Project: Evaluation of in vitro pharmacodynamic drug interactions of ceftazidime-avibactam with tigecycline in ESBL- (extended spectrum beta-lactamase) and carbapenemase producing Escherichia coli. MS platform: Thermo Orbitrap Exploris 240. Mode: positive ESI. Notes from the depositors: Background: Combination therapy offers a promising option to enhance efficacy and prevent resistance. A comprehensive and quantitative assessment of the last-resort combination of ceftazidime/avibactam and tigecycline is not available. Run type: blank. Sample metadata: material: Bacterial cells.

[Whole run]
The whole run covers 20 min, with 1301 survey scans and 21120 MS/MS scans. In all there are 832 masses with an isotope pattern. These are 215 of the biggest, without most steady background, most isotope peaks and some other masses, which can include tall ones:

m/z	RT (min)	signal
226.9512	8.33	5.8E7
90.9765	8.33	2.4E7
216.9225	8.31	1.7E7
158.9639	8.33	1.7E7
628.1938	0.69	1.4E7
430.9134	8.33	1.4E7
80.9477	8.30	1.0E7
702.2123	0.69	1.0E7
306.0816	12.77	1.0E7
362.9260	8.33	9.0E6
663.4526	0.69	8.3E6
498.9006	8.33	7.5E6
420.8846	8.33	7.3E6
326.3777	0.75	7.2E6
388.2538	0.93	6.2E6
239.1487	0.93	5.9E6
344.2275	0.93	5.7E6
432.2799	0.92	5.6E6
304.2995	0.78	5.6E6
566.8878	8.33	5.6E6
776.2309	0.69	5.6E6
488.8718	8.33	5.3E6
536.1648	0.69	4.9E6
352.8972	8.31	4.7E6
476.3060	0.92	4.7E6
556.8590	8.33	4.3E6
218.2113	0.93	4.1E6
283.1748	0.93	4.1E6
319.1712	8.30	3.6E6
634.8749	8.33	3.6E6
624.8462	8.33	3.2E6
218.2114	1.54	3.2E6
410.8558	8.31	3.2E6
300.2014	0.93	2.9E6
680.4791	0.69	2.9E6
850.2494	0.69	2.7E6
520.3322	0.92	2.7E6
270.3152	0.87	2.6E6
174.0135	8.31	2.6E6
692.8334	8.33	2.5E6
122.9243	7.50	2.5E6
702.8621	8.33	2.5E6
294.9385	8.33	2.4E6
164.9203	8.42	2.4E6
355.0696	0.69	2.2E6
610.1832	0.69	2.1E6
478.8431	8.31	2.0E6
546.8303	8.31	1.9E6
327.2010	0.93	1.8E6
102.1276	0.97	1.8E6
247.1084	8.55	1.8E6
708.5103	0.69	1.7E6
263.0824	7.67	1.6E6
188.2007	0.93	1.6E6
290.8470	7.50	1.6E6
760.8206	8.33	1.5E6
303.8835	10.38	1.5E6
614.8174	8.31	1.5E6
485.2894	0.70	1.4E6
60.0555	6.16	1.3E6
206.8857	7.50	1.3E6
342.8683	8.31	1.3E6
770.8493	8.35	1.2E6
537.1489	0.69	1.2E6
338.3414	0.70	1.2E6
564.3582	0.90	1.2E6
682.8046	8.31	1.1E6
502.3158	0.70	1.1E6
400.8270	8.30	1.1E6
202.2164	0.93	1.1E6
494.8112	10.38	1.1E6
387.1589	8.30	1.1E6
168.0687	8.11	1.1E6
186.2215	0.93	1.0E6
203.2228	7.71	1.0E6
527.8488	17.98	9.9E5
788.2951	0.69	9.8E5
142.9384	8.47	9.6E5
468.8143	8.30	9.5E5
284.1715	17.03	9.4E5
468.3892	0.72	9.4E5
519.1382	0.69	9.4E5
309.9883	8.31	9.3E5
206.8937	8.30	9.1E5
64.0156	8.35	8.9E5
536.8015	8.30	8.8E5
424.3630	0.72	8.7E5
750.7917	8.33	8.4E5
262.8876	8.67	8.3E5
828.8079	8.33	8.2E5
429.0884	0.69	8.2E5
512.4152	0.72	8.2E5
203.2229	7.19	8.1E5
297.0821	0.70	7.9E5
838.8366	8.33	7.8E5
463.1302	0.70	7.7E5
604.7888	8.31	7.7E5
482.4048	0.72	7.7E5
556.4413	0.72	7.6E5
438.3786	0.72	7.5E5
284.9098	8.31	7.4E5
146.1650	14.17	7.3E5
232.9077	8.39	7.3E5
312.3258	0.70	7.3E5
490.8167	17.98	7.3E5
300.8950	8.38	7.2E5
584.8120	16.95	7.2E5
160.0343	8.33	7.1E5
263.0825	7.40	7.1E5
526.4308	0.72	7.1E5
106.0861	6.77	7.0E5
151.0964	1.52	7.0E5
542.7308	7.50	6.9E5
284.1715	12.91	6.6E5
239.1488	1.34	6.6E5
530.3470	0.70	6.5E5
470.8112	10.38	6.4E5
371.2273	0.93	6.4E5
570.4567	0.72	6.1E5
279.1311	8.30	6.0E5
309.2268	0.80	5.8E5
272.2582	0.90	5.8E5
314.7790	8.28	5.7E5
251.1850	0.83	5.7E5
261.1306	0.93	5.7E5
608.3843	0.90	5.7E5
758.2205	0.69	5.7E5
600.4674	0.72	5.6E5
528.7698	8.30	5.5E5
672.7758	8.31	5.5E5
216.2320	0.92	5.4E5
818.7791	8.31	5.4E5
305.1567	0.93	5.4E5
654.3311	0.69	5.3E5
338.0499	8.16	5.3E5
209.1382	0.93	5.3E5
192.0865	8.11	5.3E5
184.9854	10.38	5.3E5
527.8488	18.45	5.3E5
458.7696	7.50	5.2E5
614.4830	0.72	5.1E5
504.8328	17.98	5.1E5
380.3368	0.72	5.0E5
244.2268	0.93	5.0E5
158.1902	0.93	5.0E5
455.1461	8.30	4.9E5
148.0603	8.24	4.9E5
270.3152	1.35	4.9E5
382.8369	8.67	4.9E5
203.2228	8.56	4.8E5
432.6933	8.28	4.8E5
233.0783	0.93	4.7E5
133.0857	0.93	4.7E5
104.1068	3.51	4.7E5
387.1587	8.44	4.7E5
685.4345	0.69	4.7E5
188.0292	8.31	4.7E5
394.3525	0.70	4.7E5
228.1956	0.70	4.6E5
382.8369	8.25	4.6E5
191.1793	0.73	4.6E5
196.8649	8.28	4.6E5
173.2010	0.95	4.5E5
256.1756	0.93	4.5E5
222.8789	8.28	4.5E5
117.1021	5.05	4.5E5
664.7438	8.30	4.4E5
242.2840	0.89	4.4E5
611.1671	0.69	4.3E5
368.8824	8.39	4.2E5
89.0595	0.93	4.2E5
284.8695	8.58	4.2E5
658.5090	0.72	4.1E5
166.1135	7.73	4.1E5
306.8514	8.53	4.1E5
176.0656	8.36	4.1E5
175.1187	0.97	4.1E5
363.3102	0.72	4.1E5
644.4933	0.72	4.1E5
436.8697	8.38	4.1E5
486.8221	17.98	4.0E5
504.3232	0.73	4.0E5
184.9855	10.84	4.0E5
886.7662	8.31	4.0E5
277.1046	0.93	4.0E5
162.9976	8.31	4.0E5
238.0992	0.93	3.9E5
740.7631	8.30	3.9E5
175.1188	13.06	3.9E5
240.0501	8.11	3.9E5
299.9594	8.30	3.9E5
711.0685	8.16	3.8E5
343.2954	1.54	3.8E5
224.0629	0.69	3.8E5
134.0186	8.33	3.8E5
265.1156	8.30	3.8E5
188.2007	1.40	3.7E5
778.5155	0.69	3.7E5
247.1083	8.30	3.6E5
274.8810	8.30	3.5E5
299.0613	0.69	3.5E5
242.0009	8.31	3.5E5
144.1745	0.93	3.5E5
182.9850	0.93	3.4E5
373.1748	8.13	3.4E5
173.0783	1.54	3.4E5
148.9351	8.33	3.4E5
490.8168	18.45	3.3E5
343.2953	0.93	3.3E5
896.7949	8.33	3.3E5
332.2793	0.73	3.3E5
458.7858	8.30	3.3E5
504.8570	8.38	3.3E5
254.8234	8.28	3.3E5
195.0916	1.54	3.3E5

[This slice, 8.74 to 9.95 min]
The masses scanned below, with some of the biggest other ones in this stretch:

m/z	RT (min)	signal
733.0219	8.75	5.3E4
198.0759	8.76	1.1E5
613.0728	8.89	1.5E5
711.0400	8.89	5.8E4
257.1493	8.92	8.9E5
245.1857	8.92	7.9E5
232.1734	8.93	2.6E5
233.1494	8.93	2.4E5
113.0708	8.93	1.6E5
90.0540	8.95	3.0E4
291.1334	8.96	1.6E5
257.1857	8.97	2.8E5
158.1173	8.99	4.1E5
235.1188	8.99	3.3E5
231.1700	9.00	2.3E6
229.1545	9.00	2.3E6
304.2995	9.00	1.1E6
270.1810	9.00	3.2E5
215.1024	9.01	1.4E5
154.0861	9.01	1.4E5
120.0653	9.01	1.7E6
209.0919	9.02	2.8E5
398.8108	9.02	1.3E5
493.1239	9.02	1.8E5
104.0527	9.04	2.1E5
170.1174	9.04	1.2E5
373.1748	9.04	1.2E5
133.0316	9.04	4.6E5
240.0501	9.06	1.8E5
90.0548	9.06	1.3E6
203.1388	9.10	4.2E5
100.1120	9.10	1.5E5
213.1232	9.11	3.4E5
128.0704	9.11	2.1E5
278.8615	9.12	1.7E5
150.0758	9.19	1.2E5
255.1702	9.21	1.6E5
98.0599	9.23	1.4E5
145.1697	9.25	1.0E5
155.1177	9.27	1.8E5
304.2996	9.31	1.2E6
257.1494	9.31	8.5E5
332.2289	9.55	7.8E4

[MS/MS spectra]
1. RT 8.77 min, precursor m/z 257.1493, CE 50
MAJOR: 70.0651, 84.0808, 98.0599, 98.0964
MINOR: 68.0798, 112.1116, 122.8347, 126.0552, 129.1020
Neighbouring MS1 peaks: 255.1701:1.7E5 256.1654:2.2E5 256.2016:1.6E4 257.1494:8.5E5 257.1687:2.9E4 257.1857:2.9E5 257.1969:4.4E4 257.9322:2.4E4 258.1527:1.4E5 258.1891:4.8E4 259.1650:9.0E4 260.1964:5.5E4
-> Likely formula C12H20N2O4 ([M+H]+, ion C12H21N2O4+). Likely class: Carboxylic acids and derivatives.
Chance of each structure for C12H20N2O4 [M+H]+: 0.10 CCC(C)C(NC(=O)CN1CCCC1=O)C(=O)O | 0.06 CC(C)CC(NC(=O)C1CCCN1C=O)C(=O)O (in silico) | 0.05 CCC(C)C(NC(=O)C1CCCN1C=O)C(=O)O (in silico) | 0.03 CC(C)CC(NC(=O)CN1CCCC1=O)C(=O)O | 0.76 none of these
Annotated peaks: 129.1020 C6H13N2O+ | 126.0552 C6H8NO2+ | 112.1116 C7H14N+ | 98.0964 C6H12N+ | 98.0599 C5H8NO+ | 84.0808 C5H10N+ | 70.0651 C4H8N+

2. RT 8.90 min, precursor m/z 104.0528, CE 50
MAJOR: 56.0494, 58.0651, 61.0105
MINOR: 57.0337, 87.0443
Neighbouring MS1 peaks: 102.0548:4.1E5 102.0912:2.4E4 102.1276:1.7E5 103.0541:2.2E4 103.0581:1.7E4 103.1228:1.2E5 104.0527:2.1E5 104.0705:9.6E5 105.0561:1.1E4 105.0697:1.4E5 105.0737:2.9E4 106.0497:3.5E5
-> The ion is C4H10NS+. May be an in-source fragment.
Annotated peaks: 61.0105 C2H5S+ | 58.0651 C3H8N+ | 56.0494 C3H6N+

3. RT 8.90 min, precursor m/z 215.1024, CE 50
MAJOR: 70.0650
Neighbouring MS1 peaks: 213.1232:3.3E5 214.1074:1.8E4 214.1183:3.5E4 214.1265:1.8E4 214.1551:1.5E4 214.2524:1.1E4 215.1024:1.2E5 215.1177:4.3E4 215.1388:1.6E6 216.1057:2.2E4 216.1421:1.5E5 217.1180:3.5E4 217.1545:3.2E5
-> Likely formula C9H14N2O4 ([M+H]+, ion C9H15N2O4+). Likely class: Carboxylic acids and derivatives. The spectrum may be mixed.
Annotated peaks: 70.0650 C4H8N+

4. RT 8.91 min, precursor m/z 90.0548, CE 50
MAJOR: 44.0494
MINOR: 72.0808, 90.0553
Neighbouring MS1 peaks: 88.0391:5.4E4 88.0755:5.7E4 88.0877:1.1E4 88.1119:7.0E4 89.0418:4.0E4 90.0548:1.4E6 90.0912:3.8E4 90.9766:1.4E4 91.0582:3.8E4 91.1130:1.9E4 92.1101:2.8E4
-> The ion is C3H8NO2+.
Chance of each structure for C3H7NO2 [M+H]+: 0.24 Alanine, CC(N)C(=O)O | 0.76 none of these
Annotated peaks: 90.0553 C3H8NO2+ precursor | 44.0494 C2H6N+

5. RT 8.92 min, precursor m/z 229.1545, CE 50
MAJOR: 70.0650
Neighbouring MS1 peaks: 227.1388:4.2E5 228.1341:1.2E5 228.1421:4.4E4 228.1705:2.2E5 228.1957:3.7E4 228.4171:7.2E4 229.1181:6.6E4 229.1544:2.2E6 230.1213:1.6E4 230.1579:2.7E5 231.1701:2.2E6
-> The ion is C11H21N2O3+.
Annotated peaks: 70.0650 C4H8N+

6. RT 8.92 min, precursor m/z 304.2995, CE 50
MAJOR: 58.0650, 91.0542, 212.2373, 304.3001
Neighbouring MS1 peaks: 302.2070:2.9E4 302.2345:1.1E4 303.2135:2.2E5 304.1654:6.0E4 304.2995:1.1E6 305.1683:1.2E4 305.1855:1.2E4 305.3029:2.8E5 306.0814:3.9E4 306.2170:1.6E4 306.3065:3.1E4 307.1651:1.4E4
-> The ion is C21H38N+. Likely class: Benzene and substituted derivatives.
Annotated peaks: 304.3001 C21H38N+ precursor | 212.2373 C14H30N+ | 91.0542 C7H7+ | 58.0650 C3H8N+

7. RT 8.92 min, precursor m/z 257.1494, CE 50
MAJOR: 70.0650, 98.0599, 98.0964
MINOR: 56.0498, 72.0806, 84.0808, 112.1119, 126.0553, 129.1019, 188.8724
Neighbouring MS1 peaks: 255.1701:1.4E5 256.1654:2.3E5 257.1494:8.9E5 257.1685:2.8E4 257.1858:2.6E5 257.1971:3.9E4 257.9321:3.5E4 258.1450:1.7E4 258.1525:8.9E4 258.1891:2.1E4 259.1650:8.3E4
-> Likely formula C12H20N2O4 ([M+H]+, ion C12H21N2O4+). Likely class: Carboxylic acids and derivatives.
Chance of each structure for C12H20N2O4 [M+H]+: 0.10 CCC(C)C(NC(=O)CN1CCCC1=O)C(=O)O | 0.06 CC(C)CC(NC(=O)C1CCCN1C=O)C(=O)O (in silico) | 0.05 CCC(C)C(NC(=O)C1CCCN1C=O)C(=O)O (in silico) | 0.03 CC(C)CC(NC(=O)CN1CCCC1=O)C(=O)O | 0.76 none of these
Annotated peaks: 129.1019 C6H13N2O+ | 126.0553 C6H8NO2+ | 112.1119 C7H14N+ | 98.0964 C6H12N+ | 98.0599 C5H8NO+ | 84.0808 C5H10N+ | 72.0806 C4H10N+ | 70.0650 C4H8N+ | 56.0498 C3H6N+

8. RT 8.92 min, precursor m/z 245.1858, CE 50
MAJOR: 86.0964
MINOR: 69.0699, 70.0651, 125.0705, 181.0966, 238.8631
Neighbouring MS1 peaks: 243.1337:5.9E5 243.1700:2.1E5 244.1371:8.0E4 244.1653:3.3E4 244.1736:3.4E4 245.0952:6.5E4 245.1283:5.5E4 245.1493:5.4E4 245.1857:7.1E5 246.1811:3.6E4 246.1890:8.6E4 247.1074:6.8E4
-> [M+H]+ of C12H24N2O3; a weak lead is H-Leu-Ile-OH, CCC(C)C(NC(=O)C(N)CC(C)C)C(=O)O or something close to it. Likely class: Carboxylic acids and derivatives.
Annotated peaks: 125.0705 C6H9N2O+ | 86.0964 C5H12N+ | 70.0651 C4H8N+ | 69.0699 C5H9+

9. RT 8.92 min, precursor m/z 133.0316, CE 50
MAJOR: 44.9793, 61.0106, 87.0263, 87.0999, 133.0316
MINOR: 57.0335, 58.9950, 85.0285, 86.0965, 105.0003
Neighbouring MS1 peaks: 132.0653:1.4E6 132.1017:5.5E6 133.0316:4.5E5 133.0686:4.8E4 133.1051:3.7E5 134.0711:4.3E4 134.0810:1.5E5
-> Likely formula C5H8O2S ([M+H]+, ion C5H9O2S+). The spectrum may be mixed.
Chance of each structure for C5H8O2S [M+H]+: 0.19 3-methylsulfanyloxolan-2-one, CSC1CCOC1=O | 0.81 none of these
Annotated peaks: 133.0316 C5H9O2S+ precursor | 105.0003 C3H5O2S+ | 87.0263 C4H7S+ | 85.0285 C4H5O2+ | 61.0106 C2H5S+ | 58.9950 C2H3S+ | 57.0335 C3H5O+ | 44.9793 CHS+

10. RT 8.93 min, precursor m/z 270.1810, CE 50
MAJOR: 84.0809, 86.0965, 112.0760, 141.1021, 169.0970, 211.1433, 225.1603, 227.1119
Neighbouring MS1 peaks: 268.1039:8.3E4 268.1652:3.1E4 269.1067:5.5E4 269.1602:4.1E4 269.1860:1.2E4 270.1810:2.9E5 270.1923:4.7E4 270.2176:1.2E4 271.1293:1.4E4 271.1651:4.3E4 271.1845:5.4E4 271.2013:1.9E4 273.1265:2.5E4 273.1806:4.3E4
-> The ion is C13H24N3O3+. Likely class: Carboxylic acids and derivatives.
Annotated peaks: 225.1603 C12H21N2O2+ | 211.1433 C11H19N2O2+ | 169.0970 C8H13N2O2+ | 141.1021 C7H13N2O+ | 112.0760 C6H10NO+ | 86.0965 C5H12N+ | 84.0809 C5H10N+

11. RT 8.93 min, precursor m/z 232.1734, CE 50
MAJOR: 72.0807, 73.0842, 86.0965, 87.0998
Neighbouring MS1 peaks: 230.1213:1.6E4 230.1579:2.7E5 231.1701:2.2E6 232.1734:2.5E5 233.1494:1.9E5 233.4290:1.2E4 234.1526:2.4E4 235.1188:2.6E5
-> [M+H]+ of C11H22N2O3; a weak lead is ValylIsoleucine, CCC(C)C(NC(=O)C(N)C(C)C)C(=O)O or something close to it. The selected precursor is its M+1 isotope peak.

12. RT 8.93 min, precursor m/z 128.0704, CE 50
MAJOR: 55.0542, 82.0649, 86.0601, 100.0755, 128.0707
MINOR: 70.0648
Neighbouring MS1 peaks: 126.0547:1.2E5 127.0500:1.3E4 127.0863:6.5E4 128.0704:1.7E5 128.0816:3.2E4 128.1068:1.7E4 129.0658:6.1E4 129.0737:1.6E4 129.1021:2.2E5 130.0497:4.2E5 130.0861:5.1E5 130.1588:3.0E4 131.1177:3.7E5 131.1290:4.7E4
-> Likely formula C6H9NO2 ([M+H]+, ion C6H10NO2+).
Annotated peaks: 128.0707 C6H10NO2+ precursor | 100.0755 C5H10NO+ | 86.0601 C4H8NO+ | 82.0649 C5H8N+ | 70.0648 C4H8N+ | 55.0542 C4H7+

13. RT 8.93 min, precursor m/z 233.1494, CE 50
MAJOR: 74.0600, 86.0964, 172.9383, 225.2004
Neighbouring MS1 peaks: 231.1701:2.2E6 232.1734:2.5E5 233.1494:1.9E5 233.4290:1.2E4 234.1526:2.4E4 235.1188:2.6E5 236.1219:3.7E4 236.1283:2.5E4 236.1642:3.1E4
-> Likely formula C10H20N2O4 ([M+H]+, ion C10H21N2O4+). Likely class: Carboxylic acids and derivatives.
Annotated peaks: 86.0964 C5H12N+ | 74.0600 C3H8NO+

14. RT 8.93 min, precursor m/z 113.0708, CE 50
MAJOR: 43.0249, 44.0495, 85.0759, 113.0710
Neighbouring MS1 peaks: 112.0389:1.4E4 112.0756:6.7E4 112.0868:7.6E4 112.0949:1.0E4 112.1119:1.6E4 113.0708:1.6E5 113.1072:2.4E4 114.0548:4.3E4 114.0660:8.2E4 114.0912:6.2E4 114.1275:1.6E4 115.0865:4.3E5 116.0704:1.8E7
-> The ion is C5H9N2O+.
Annotated peaks: 113.0710 C5H9N2O+ precursor | 85.0759 C4H9N2+ | 44.0495 C2H6N+

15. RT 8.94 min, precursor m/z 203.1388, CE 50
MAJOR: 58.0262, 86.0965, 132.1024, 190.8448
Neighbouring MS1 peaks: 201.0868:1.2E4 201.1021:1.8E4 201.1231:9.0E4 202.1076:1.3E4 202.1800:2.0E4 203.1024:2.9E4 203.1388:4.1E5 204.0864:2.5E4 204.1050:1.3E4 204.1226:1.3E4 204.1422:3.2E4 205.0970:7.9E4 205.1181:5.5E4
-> Likely formula C9H18N2O3 ([M+H]+, ion C9H19N2O3+). Likely class: Carboxylic acids and derivatives.
Chance of each structure for C9H18N2O3 [M+H]+: 0.18 Ala-Ile, CCC(C)C(NC(=O)C(C)N)C(=O)O | 0.06 Ala-Leu, CC(C)CC(NC(=O)C(C)N)C(=O)O | 0.76 none of these
Annotated peaks: 132.1024 C6H14NO2+ | 86.0965 C5H12N+

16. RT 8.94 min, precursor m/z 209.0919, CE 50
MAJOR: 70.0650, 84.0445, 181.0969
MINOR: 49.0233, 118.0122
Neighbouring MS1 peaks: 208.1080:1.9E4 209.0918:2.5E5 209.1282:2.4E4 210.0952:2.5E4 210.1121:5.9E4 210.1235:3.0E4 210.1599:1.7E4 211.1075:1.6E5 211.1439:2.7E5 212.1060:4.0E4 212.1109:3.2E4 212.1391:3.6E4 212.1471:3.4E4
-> The ion is C10H13N2O3+. Likely class: Carboxylic acids and derivatives.
Chance of each structure: 0.21 1,7-diazatricyclo[7.3.0.03,7]dodecane-2,6,8-trione, O=C1C2CCC(=O)N2C(=O)C2CCCN12 as [M+H]+ | 0.10 Cyclo(Pro-Glu), O=C(O)CCC1NC(=O)C2CCCN2C1=O as [M+H-H2O]+ | 0.06 PyroGlu-Pro, O=C1CCC(C(=O)N2CCCC2C(=O)O)N1 as [M+H-H2O]+ | 0.63 none of these
Annotated peaks: 181.0969 C9H13N2O2+ | 84.0445 C4H6NO+ | 70.0650 C4H8N+

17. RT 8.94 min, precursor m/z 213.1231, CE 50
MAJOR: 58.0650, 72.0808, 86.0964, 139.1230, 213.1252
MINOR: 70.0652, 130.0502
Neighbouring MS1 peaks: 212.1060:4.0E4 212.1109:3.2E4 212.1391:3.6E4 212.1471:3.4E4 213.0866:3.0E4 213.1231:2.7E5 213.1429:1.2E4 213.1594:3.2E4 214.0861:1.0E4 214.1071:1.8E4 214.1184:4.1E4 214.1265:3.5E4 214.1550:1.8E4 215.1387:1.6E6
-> The ion is C10H17N2O3+.
Annotated peaks: 213.1252 C10H17N2O3+ precursor | 139.1230 C8H15N2+ | 130.0502 C5H8NO3+ | 86.0964 C5H12N+ | 72.0808 C4H10N+ | 70.0652 C4H8N+ | 58.0650 C3H8N+

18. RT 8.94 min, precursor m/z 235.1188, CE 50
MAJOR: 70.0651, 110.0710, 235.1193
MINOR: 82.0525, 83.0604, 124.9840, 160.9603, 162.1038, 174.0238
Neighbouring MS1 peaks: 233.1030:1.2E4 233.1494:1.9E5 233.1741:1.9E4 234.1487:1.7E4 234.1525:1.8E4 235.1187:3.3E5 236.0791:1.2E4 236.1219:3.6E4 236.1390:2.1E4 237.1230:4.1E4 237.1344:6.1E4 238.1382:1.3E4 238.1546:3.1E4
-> C11H14N4O2, [M+H]+: Cyclo(his-pro) or an isomer (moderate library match). O=C1NC(Cc2cnc[nH]2)C(=O)N2CCCC12. Class: Carboxylic acids and derivatives.
Annotated peaks: 235.1193 C11H15N4O2+ precursor | 110.0710 C5H8N3+ | 83.0604 C4H7N2+ | 70.0651 C4H8N+

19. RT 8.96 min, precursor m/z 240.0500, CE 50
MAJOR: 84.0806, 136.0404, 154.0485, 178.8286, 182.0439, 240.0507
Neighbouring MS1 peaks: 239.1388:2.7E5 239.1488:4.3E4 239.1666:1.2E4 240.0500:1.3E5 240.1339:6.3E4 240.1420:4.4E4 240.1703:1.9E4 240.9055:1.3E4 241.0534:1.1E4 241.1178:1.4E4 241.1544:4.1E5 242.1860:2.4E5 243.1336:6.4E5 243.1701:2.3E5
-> The ion is C10H10NO6+. This scan alone may not settle the call.

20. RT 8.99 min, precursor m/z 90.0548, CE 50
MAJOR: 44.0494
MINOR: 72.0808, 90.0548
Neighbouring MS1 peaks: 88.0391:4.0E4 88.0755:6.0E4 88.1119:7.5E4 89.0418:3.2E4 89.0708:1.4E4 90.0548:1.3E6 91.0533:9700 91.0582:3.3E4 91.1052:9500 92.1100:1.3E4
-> [M+H]+ of C3H7NO2; best candidate, uncertain: Alanine, CC(N)C(=O)O. Likely class: Carboxylic acids and derivatives.
Chance of each structure for C3H7NO2 [M+H]+: 0.51 Alanine, CC(N)C(=O)O | 0.13 Sarcosine, CNCC(=O)O | 0.36 none of these
Annotated peaks: 90.0548 C3H8NO2+ precursor | 44.0494 C2H6N+

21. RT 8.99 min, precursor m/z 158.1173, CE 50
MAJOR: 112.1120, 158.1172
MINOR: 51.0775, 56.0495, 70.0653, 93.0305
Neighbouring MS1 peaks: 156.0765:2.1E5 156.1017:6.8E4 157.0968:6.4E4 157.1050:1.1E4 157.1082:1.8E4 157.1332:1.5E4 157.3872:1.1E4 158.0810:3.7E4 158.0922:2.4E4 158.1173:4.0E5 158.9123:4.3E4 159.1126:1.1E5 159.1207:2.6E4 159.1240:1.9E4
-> Likely formula C8H15NO2 ([M+H]+, ion C8H16NO2+). Likely class: Carboxylic acids and derivatives.
Annotated peaks: 158.1172 C8H16NO2+ precursor | 112.1120 C7H14N+ | 70.0653 C4H8N+ | 56.0495 C3H6N+

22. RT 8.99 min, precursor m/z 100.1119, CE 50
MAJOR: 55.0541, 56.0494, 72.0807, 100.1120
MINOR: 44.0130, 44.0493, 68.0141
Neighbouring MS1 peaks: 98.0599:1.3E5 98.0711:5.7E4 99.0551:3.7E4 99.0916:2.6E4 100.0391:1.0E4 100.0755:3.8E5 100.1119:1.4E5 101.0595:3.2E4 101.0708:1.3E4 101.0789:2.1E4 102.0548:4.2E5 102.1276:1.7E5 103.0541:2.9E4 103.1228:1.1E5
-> Likely formula C6H13N ([M+H]+, ion C6H14N+). The spectrum may be mixed.
Chance of each structure for C6H13N [M+H]+: 0.05 Cyclohexylamine, NC1CCCCC1 | 0.05 4-Methylpiperidine, CC1CCNCC1 | 0.04 Hexamethyleneimine, C1CCCNCC1 | 0.86 none of these
Annotated peaks: 100.1120 C6H14N+ precursor | 72.0807 C4H10N+ | 56.0494 C3H6N+ | 55.0541 C4H7+ | 44.0493 C2H6N+

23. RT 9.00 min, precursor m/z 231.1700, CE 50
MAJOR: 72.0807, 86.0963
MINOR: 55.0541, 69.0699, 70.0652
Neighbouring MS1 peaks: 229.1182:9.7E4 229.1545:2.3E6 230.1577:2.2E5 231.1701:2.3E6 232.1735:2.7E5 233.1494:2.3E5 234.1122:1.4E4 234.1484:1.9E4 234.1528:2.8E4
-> [M+H]+ of C11H22N2O3; a weak lead is ValylIsoleucine, CCC(C)C(NC(=O)C(N)C(C)C)C(=O)O or something close to it. Likely class: Carboxylic acids and derivatives.
Annotated peaks: 86.0963 C5H12N+ | 72.0807 C4H10N+ | 70.0652 C4H8N+ | 69.0699 C5H9+ | 55.0541 C4H7+

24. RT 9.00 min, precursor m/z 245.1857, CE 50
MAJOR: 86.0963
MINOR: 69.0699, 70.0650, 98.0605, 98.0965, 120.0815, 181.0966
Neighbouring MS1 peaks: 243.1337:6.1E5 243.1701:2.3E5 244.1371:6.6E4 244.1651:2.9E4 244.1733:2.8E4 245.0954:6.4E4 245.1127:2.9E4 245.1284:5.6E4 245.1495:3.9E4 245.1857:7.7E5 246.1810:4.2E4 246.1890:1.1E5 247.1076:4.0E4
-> [M+H]+ of C12H24N2O3; a weak lead is H-Leu-Ile-OH, CCC(C)C(NC(=O)C(N)CC(C)C)C(=O)O or something close to it. Likely class: Carboxylic acids and derivatives.
Annotated peaks: 120.0815 C8H10N+ | 98.0965 C6H12N+ | 98.0605 C5H8NO+ | 86.0963 C5H12N+ | 70.0650 C4H8N+ | 69.0699 C5H9+

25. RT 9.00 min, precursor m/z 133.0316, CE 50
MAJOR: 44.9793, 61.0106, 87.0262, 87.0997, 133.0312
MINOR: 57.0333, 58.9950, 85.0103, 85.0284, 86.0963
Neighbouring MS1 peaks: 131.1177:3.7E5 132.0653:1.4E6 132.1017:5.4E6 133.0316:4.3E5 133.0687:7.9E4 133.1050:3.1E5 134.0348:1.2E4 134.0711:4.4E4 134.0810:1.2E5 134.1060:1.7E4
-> Neutral losses: CH2O2 to 87.0262. By mass alone: 85.0284 C4H5O2+, 57.0333 C3H5O+. The spectrum may be mixed.

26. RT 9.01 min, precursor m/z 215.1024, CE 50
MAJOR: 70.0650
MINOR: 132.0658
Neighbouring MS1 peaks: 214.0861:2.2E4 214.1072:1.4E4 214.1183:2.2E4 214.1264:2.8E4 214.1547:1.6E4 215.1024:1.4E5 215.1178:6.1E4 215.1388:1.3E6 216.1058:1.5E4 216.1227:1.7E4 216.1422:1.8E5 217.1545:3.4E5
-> Likely formula C9H14N2O4 ([M+H]+, ion C9H15N2O4+). Likely class: Carboxylic acids and derivatives. The spectrum may be mixed.
Annotated peaks: 70.0650 C4H8N+

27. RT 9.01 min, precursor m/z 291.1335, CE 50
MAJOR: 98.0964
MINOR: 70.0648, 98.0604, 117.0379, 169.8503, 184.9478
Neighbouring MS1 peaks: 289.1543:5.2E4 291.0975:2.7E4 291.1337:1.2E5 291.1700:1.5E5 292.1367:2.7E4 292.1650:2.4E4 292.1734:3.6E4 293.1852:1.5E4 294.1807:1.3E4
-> Likely formula C15H18N2O4 ([M+H]+, ion C15H19N2O4+). The spectrum may be mixed.
Annotated peaks: 98.0964 C6H12N+ | 98.0604 C5H8NO+ | 70.0648 C4H8N+

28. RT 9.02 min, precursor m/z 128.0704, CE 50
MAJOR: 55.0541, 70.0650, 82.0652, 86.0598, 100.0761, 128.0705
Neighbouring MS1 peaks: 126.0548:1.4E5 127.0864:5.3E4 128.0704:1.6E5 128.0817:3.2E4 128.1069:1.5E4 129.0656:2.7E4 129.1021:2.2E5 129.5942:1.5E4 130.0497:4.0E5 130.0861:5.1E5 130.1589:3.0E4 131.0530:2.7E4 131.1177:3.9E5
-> Likely formula C6H9NO2 ([M+H]+, ion C6H10NO2+).
Annotated peaks: 128.0705 C6H10NO2+ precursor | 100.0761 C5H10NO+ | 86.0598 C4H8NO+ | 82.0652 C5H8N+ | 70.0650 C4H8N+ | 55.0541 C4H7+

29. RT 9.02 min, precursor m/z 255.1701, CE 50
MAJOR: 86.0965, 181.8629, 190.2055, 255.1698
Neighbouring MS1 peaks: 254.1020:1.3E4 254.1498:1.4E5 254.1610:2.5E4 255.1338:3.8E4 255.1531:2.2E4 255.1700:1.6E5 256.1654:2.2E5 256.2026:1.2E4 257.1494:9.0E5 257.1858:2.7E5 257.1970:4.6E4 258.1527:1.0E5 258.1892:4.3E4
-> Tentative composition C13H23N2O3+. This scan alone may not settle the call.
Annotated peaks: 255.1698 C13H23N2O3+ precursor | 86.0965 C5H12N+

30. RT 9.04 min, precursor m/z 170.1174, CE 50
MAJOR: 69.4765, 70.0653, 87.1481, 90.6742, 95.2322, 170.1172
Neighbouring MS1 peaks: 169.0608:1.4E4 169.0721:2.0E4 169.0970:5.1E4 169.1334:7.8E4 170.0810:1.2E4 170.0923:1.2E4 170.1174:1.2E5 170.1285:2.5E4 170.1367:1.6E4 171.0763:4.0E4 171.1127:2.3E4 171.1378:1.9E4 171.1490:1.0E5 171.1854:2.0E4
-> The ion is C9H16NO2+. This scan alone may not settle the call.

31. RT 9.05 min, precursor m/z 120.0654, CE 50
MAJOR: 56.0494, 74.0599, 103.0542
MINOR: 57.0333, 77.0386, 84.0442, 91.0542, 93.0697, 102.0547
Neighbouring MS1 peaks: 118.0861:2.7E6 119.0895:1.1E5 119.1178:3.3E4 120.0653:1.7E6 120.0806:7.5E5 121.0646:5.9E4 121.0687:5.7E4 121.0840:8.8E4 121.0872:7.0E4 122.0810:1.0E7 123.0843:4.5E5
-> The ion is C4H10NO3+.

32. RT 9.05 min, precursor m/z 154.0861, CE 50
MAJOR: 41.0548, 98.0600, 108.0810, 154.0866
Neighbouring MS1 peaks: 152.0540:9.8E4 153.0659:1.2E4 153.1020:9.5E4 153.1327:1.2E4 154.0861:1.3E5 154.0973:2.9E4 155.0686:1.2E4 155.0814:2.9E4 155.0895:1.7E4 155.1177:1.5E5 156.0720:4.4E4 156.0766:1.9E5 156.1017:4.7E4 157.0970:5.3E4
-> The ion is C8H12NO2+.
Annotated peaks: 154.0866 C8H12NO2+ precursor | 108.0810 C7H10N+ | 98.0600 C5H8NO+

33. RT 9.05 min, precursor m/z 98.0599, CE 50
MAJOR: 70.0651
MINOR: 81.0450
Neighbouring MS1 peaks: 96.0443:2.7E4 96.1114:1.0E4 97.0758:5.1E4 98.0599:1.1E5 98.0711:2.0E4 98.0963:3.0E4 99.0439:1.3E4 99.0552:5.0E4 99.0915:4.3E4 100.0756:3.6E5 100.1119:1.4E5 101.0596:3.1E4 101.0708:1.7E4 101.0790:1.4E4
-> The ion is C5H8NO+. This scan alone may not settle the call.
Annotated peaks: 70.0651 C4H8N+

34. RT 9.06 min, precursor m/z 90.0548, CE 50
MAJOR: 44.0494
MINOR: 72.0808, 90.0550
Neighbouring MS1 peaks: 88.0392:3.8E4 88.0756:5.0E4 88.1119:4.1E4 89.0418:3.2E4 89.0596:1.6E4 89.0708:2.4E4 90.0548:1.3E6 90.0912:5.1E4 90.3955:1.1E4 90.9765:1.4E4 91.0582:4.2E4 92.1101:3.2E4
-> Likely formula C3H7NO2 ([M+H]+, ion C3H8NO2+).
Chance of each structure for C3H7NO2 [M+H]+: 0.26 Sarcosine, CNCC(=O)O | 0.74 none of these
Annotated peaks: 90.0550 C3H8NO2+ precursor | 44.0494 C2H6N+

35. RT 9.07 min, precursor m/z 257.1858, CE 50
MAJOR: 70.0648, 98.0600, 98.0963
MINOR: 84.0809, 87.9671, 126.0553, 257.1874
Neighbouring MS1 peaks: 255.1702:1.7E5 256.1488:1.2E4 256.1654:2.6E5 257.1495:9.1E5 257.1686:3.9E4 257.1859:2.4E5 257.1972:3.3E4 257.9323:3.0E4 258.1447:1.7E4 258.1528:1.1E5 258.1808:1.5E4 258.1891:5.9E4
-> Tentative composition C13H25N2O3+. The spectrum may be mixed.
Annotated peaks: 257.1874 C13H25N2O3+ precursor | 126.0553 C6H8NO2+ | 98.0963 C6H12N+ | 98.0600 C5H8NO+ | 84.0809 C5H10N+ | 70.0648 C4H8N+

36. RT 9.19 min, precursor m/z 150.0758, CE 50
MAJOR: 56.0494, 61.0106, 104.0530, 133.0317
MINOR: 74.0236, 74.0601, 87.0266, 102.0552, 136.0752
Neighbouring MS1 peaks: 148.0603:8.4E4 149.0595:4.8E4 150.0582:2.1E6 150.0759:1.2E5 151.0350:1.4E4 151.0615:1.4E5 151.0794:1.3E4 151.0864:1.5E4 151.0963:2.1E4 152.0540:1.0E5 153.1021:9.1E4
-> Likely formula C5H11NO4 ([M+H]+, ion C5H12NO4+). Much of the strong signal is not assigned to this ion. The spectrum may be mixed.

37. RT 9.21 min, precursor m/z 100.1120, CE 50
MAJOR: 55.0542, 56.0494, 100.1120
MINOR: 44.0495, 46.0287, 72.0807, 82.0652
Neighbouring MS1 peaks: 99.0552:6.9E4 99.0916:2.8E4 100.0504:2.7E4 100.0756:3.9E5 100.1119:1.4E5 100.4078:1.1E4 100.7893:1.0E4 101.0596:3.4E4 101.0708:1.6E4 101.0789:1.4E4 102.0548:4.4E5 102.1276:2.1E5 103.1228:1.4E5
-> Likely formula C6H13N ([M+H]+, ion C6H14N+). The spectrum may be mixed.
Annotated peaks: 100.1120 C6H14N+ precursor | 72.0807 C4H10N+ | 56.0494 C3H6N+ | 55.0542 C4H7+ | 44.0495 C2H6N+

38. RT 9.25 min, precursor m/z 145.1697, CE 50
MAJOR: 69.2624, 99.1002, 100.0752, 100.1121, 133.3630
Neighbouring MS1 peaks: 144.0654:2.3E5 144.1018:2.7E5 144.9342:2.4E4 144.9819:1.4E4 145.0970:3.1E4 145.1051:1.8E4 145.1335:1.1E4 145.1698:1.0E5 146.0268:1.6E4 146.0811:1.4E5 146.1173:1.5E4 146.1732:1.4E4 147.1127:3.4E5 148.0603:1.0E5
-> Likely formula C8H20N2 ([M+H]+, ion C8H21N2+). Much of the strong signal is not assigned to this ion.

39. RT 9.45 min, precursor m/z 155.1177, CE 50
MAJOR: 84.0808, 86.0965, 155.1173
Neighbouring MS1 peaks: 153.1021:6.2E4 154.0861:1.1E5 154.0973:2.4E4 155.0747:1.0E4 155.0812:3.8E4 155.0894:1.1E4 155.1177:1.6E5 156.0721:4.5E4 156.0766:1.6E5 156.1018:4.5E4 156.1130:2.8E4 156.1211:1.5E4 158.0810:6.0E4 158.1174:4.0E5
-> The ion is C8H15N2O+.
Annotated peaks: 155.1173 C8H15N2O+ precursor | 86.0965 C5H12N+ | 84.0808 C5H10N+

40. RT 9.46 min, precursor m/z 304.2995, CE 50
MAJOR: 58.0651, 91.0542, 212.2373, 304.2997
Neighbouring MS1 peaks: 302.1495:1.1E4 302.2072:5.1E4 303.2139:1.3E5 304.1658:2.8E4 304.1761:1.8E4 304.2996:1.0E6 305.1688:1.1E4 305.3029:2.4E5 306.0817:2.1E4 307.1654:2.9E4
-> The ion is C21H38N+. Likely class: Benzene and substituted derivatives.
Annotated peaks: 304.2997 C21H38N+ precursor | 212.2373 C14H30N+ | 91.0542 C7H7+ | 58.0651 C3H8N+

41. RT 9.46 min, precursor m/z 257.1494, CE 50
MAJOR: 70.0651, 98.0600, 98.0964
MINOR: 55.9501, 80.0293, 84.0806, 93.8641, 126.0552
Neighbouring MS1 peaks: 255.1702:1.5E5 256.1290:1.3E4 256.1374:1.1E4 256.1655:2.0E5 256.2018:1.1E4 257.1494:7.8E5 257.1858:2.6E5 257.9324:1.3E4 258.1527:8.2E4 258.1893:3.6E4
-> Likely formula C12H20N2O4 ([M+H]+, ion C12H21N2O4+). Likely class: Carboxylic acids and derivatives.
Chance of each structure for C12H20N2O4 [M+H]+: 0.10 CCC(C)C(NC(=O)CN1CCCC1=O)C(=O)O | 0.06 CC(C)CC(NC(=O)C1CCCN1C=O)C(=O)O (in silico) | 0.05 CCC(C)C(NC(=O)C1CCCN1C=O)C(=O)O (in silico) | 0.03 CC(C)CC(NC(=O)CN1CCCC1=O)C(=O)O | 0.76 none of these
Annotated peaks: 126.0552 C6H8NO2+ | 98.0964 C6H12N+ | 98.0600 C5H8NO+ | 84.0806 C5H10N+ | 70.0651 C4H8N+

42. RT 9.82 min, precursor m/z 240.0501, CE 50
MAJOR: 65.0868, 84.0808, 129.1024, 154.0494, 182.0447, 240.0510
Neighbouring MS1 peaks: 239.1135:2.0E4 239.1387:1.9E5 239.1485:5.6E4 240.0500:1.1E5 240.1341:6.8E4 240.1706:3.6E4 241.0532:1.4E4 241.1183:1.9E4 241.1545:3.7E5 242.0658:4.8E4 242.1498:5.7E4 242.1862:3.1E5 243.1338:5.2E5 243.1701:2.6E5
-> Likely formula C10H9NO6 ([M+H]+, ion C10H10NO6+).
Chance of each structure for C10H9NO6 [M+H]+: 0.13 COC(=O)c1cccc(C(=O)OCC(=O)O)n1 (in silico) | 0.05 O=C(O)COC(=O)c1cccc(C(=O)CO)n1 (in silico) | 0.82 none of these
Annotated peaks: 240.0510 C10H10NO6+ precursor | 182.0447 C8H8NO4+ | 154.0494 C7H8NO3+

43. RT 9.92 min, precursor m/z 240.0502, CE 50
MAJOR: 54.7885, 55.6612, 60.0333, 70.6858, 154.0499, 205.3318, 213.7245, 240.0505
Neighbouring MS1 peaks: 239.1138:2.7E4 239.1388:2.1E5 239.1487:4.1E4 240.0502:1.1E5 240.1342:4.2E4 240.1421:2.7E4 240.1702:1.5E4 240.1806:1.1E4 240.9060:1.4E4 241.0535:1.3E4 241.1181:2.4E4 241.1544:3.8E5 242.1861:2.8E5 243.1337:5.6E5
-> Tentative composition C10H10NO6+. This scan alone may not settle the call. Much of the strong signal is not assigned to this ion.

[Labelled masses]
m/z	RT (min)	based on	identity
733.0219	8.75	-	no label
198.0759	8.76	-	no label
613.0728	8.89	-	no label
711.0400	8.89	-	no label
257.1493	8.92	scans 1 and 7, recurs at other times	probably C12H20N2O4 [M+H]+ (perhaps background, or a peak's tail)
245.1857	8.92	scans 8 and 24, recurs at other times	tentatively H-Leu-Ile-OH or an isomer, C12H24N2O3 [M+H]+ (perhaps background, or a peak's tail)
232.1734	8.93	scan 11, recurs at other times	perhaps an isotope peak of C11H23N2O3+ (perhaps background, or a peak's tail)
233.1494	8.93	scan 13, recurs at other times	probably C10H20N2O4 [M+H]+ (perhaps background, or a peak's tail)
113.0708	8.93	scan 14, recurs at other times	C5H9N2O+ (perhaps background, or a peak's tail)
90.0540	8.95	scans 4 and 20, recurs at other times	tentatively Alanine, C3H7NO2 [M+H]+ (perhaps background, or a peak's tail)
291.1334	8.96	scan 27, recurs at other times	probably C15H18N2O4 [M+H]+ (the spectrum may be mixed) (perhaps background, or a peak's tail)
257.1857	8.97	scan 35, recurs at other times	tentatively C13H25N2O3+ (the spectrum may be mixed) (perhaps background, or a peak's tail)
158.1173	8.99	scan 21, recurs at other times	probably C8H15NO2 [M+H]+ (perhaps background, or a peak's tail)
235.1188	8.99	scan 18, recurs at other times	tentatively Cyclo(his-pro) or an isomer, C11H14N4O2 [M+H]+ (perhaps background, or a peak's tail)
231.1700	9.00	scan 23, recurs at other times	tentatively ValylIsoleucine or an isomer, C11H22N2O3 [M+H]+ (perhaps background, or a peak's tail)
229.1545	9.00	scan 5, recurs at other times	C11H21N2O3+ (perhaps background, or a peak's tail)
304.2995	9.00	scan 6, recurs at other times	C21H38N+ (perhaps background, or a peak's tail)
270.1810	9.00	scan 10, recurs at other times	C13H24N3O3+ (perhaps background, or a peak's tail)
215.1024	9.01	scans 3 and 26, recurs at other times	probably C9H14N2O4 [M+H]+ (the spectrum may be mixed) (perhaps background, or a peak's tail)
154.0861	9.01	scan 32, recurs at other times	C8H12NO2+ (perhaps background, or a peak's tail)
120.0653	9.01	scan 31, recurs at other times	probably C4H10NO3+ (perhaps background, or a peak's tail)
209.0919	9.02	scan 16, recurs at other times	C10H13N2O3+ (perhaps background, or a peak's tail)
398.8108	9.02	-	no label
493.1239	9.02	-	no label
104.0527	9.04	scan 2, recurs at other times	C4H10NS+ (perhaps background, or a peak's tail)
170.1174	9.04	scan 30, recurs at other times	probably C9H16NO2+ (perhaps background, or a peak's tail)
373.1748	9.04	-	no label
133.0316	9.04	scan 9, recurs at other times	probably C5H8O2S [M+H]+ (the spectrum may be mixed) (perhaps background, or a peak's tail)
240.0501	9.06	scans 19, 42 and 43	probably C10H9NO6 [M+H]+
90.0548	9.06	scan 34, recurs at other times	probably C3H7NO2 [M+H]+ (perhaps background, or a peak's tail)
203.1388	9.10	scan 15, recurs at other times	probably C9H18N2O3 [M+H]+ (perhaps background, or a peak's tail)
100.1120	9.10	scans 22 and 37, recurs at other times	probably C6H13N [M+H]+ (the spectrum may be mixed) (perhaps background, or a peak's tail)
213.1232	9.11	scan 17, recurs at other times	C10H17N2O3+ (perhaps background, or a peak's tail)
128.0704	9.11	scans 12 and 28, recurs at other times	probably C6H9NO2 [M+H]+ (perhaps background, or a peak's tail)
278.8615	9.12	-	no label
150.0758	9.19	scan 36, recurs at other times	probably C5H11NO4 [M+H]+ (the spectrum may be mixed) (perhaps background, or a peak's tail)
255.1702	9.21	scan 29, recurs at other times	tentatively C13H23N2O3+ (perhaps background, or a peak's tail)
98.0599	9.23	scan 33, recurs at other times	probably C5H8NO+ (perhaps background, or a peak's tail)
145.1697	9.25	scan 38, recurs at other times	probably C8H20N2 [M+H]+ (the spectrum may be mixed) (perhaps background, or a peak's tail)
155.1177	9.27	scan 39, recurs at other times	C8H15N2O+ (perhaps background, or a peak's tail)
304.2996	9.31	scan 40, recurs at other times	C21H38N+ (perhaps background, or a peak's tail)
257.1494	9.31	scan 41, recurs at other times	probably C12H20N2O4 [M+H]+ (perhaps background, or a peak's tail)
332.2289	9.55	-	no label